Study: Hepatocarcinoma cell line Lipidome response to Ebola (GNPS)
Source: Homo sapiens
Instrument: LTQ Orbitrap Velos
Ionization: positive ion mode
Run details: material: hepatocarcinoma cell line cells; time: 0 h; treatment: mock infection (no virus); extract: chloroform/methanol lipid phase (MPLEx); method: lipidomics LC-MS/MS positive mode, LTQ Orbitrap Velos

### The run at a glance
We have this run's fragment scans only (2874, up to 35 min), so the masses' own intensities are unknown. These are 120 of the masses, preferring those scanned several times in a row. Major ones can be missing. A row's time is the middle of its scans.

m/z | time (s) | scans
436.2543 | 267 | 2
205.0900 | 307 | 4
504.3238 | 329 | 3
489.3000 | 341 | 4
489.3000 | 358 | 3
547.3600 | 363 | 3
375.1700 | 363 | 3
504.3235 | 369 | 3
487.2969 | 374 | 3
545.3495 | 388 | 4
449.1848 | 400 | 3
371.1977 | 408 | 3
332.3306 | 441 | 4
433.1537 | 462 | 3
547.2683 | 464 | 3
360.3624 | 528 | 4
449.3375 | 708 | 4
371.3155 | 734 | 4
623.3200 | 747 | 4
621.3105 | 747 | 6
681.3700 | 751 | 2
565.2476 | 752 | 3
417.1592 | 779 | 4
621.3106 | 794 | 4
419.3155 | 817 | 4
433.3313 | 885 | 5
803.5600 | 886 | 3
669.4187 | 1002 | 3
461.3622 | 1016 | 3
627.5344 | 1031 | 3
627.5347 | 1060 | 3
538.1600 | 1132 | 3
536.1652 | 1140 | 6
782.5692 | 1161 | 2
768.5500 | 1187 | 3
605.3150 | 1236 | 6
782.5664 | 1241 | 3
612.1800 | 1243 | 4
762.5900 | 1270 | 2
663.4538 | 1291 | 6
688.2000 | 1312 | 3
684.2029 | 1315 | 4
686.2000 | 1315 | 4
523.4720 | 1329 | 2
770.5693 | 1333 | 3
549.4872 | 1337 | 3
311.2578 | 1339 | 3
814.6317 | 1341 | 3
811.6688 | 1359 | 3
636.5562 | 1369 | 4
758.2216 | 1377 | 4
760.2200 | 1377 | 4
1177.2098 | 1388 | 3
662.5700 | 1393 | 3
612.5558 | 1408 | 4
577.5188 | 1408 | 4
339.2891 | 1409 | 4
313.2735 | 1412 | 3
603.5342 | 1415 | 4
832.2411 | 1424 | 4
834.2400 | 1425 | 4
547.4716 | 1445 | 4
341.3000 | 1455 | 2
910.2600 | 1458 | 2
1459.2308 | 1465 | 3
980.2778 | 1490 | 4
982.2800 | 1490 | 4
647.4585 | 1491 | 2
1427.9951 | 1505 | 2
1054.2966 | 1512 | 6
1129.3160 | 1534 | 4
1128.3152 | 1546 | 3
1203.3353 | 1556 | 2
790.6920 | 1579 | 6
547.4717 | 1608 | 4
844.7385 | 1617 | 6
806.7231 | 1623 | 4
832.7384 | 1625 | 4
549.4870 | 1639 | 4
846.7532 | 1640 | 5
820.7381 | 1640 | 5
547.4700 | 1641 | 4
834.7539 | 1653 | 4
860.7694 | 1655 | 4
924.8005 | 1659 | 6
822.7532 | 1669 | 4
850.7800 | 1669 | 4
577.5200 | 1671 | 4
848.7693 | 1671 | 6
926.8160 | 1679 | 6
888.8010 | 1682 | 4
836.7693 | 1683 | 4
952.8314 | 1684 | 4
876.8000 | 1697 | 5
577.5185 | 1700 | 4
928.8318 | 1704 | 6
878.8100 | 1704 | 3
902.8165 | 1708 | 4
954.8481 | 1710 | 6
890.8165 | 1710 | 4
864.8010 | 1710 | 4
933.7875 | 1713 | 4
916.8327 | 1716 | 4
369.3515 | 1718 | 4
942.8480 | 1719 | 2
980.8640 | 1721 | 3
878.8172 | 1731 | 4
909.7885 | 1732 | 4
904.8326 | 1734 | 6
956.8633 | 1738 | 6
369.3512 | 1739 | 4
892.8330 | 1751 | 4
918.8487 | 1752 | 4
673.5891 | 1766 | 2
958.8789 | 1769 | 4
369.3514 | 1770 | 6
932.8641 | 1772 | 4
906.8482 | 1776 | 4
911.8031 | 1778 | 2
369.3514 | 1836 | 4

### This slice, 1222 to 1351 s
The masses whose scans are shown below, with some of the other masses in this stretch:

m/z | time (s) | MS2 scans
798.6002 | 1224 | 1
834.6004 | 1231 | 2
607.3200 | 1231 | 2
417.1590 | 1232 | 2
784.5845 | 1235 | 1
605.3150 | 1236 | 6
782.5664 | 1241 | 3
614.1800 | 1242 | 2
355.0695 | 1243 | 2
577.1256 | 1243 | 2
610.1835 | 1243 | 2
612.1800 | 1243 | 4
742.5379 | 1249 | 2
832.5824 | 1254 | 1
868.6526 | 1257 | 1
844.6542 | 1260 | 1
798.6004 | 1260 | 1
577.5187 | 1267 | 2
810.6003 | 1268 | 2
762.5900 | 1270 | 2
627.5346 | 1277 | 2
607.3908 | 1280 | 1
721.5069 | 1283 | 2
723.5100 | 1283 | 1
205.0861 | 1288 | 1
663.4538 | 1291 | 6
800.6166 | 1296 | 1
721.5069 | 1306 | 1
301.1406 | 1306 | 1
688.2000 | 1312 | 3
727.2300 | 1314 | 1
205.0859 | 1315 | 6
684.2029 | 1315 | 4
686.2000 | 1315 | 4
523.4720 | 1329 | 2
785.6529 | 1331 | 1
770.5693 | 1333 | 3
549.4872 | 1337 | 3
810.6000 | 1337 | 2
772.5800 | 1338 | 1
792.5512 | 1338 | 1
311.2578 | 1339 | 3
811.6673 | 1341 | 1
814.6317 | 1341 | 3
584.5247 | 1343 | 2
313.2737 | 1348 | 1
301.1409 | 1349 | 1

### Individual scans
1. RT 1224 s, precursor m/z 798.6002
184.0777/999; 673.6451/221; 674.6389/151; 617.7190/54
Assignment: Best ion formula, uncertain: C45H85NO8P+. Some main peaks are unassigned, so the spectrum may be mixed.

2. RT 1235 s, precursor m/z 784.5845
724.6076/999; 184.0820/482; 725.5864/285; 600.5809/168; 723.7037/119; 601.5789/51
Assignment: Best ion formula, uncertain: C44H83NO8P+. This scan alone may not settle the call.

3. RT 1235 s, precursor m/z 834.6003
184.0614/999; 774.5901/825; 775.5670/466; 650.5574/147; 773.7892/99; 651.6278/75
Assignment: Likely formula C48H84NO8P ([M+H]+, ion C48H85NO8P+). Class: Glycerophospholipids. This scan alone may not settle the call.
Peak formulas, by exact mass:
- 184.0614 C8H10NO4+
- 775.5670 C46H80O7P+ (loss of C2H5NO)

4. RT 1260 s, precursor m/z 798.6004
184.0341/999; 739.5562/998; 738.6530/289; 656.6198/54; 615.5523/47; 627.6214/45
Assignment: Best ion formula, uncertain: C45H85NO8P+.

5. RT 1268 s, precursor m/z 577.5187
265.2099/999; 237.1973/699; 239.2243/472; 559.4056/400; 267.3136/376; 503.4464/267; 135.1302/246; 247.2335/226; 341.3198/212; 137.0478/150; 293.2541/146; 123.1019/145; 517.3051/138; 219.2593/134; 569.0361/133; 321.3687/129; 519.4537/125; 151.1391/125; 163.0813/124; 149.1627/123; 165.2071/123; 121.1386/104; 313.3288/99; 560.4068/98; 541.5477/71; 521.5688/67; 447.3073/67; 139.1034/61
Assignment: The ion is C37H69O4+. This scan alone may not settle the call. Some main peaks are unassigned, so the spectrum may be mixed.

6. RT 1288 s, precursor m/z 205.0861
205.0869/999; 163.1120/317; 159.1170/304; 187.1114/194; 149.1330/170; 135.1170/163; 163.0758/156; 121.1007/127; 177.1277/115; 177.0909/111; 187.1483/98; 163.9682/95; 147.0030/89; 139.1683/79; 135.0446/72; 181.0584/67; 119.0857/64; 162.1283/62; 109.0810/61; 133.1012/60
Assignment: Best ion formula, uncertain: C12H13O3+. This scan alone may not settle the call.

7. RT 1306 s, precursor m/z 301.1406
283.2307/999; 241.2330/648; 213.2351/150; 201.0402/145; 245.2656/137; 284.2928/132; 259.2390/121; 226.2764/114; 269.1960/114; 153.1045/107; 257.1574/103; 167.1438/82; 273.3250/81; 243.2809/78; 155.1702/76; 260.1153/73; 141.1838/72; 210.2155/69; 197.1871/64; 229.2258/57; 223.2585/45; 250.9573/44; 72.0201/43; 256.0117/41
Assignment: The ion is C16H22NaO4+. Another ion of the same compound would help confirm this. Some main peaks are unassigned, so the spectrum may be mixed.

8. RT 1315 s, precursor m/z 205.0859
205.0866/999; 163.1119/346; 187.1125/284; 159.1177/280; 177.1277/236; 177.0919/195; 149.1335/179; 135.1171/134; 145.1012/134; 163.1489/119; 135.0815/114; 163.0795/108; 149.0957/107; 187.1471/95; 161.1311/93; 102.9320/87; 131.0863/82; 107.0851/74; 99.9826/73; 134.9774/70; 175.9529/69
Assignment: Best ion formula, uncertain: C12H13O3+. This scan alone may not settle the call.

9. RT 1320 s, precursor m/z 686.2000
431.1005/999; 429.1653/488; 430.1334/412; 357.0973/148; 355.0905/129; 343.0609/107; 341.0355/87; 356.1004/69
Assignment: Reads as siloxane background ion. This scan alone may not settle the call.

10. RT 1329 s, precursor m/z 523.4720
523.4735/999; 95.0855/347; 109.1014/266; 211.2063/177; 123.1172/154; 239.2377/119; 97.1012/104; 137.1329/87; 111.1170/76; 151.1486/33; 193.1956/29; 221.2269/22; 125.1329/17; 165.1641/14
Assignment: Best ion formula, uncertain: C33H63O4+.
Peak formulas, by exact mass:
- 95.0855 C7H11+
- 97.1012 C7H13+
- 109.1014 C8H13+
- 111.1170 C8H15+
- 123.1172 C9H15+
- 125.1329 C9H17+
- 137.1329 C10H17+
- 151.1486 C11H19+
- 165.1641 C12H21+
- 193.1956 C14H25+
- 211.2063 C14H27O+
- 221.2269 C16H29+
- 239.2377 C16H31O+
- 523.4735 C33H63O4+ precursor

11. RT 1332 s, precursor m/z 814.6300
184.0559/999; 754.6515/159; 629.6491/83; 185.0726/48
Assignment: Best ion formula, uncertain: C46H89NO8P+. This scan alone may not settle the call.

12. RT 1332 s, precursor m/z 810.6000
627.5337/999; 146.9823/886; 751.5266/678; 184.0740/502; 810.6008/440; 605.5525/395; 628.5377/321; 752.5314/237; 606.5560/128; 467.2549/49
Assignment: The ion is C44H86NNaO8P+. This scan alone may not settle the call.
Peak formulas, by exact mass:
- 146.9823 C2H5NaO4P+
- 467.2549 C23H41NaO6P+
- 605.5525 C39H73O4+
- 751.5266 C41H77NaO8P+ (loss of C3H9N)
- 810.6008 C44H86NNaO8P+ precursor

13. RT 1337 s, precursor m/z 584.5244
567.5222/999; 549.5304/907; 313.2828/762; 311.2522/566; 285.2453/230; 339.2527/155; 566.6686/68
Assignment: Best ion formula, uncertain: C35H70NO5+. Some main peaks are unassigned, so the spectrum may be mixed.

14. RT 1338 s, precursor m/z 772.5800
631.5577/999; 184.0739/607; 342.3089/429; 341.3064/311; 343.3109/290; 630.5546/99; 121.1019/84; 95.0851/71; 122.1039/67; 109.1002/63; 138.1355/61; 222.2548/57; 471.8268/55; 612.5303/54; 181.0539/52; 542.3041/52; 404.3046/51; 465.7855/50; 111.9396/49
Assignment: Low-mass fragments fit 121.1019 C9H13+, 95.0851 C7H11+.

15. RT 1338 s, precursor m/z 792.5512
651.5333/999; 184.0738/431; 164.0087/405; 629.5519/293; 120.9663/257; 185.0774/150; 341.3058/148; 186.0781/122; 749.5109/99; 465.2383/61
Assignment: Best ion formula, uncertain: C43H80NNaO8P+. Class: Glycerophospholipids.
Peak formulas, by exact mass:
- 164.0087 C2H8NNaO4P+
- 341.3058 C21H41O3+
- 465.2383 C23H39NaO6P+
- 629.5519 C41H73O4+ (loss of C2H7NNaO4P)
- 749.5109 C41H75NaO8P+ (loss of C2H5N)

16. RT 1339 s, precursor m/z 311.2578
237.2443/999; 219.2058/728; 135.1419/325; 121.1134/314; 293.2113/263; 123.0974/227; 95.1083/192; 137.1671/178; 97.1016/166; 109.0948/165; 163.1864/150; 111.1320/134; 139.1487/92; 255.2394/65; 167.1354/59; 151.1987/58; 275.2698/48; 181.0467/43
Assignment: Best ion formula, uncertain: C19H35O3+. This scan alone may not settle the call. Some main peaks are unassigned, so the spectrum may be mixed.

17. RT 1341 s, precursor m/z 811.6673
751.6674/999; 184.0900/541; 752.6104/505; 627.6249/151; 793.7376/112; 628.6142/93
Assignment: Best ion formula, uncertain: C47H92N2O6P+. This scan alone may not settle the call.

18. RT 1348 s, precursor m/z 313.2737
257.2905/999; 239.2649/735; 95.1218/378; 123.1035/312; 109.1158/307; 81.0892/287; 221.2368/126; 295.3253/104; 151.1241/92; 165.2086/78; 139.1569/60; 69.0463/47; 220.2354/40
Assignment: Best ion formula, uncertain: C19H37O3+. This scan alone may not settle the call. Some main peaks are unassigned, so the spectrum may be mixed.

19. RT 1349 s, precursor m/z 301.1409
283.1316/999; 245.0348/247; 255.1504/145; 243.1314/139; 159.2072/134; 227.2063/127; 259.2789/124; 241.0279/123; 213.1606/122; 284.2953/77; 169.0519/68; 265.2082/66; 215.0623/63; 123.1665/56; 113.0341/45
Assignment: Best ion formula, uncertain: C16H22NaO4+.

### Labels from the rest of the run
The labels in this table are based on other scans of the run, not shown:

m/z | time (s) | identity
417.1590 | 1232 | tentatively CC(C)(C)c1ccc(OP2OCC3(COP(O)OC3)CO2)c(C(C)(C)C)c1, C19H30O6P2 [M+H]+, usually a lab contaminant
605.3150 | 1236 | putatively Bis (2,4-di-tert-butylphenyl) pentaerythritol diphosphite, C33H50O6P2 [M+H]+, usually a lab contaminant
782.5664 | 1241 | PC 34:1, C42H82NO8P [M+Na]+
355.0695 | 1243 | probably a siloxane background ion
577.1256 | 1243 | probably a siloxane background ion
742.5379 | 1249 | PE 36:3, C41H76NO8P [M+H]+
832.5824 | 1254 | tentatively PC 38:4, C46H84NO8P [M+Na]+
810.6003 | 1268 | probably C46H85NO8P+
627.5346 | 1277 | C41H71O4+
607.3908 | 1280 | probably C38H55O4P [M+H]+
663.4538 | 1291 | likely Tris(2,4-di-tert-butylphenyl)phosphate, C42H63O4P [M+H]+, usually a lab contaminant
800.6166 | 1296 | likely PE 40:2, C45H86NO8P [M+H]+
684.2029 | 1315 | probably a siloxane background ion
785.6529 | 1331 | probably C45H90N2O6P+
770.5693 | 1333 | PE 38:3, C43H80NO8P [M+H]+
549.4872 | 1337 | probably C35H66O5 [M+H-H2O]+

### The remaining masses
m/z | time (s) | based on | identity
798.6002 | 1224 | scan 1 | tentatively C45H85NO8P+ (the spectrum may be mixed)
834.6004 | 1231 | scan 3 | probably C48H84NO8P [M+H]+
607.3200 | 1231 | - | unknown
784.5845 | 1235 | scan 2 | tentatively C44H83NO8P+
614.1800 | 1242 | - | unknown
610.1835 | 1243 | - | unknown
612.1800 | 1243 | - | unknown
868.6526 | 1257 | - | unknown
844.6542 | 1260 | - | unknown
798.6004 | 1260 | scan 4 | tentatively C45H85NO8P+
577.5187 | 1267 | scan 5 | probably C37H69O4+ (the spectrum may be mixed)
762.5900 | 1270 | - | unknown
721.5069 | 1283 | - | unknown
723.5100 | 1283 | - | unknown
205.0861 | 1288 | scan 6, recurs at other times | tentatively C12H13O3+ (perhaps background, or a peak's tail)
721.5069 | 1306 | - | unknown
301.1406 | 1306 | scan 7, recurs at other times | probably C16H22NaO4+ (the spectrum may be mixed) (perhaps background, or a peak's tail)
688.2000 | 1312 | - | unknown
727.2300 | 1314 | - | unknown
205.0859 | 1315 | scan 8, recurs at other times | tentatively C12H13O3+ (perhaps background, or a peak's tail)
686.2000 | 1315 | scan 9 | probably a siloxane background ion
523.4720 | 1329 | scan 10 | tentatively C33H63O4+
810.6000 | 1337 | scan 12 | probably C44H86NNaO8P+
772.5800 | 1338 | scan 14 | unknown
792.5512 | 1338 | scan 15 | tentatively C43H80NNaO8P+
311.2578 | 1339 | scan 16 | tentatively C19H35O3+ (the spectrum may be mixed)
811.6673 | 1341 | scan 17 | tentatively C47H92N2O6P+
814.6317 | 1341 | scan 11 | tentatively C46H89NO8P+
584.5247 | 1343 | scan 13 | tentatively C35H70NO5+ (the spectrum may be mixed)
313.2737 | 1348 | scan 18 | tentatively C19H37O3+ (the spectrum may be mixed)
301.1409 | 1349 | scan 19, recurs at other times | tentatively C16H22NaO4+ (perhaps background, or a peak's tail)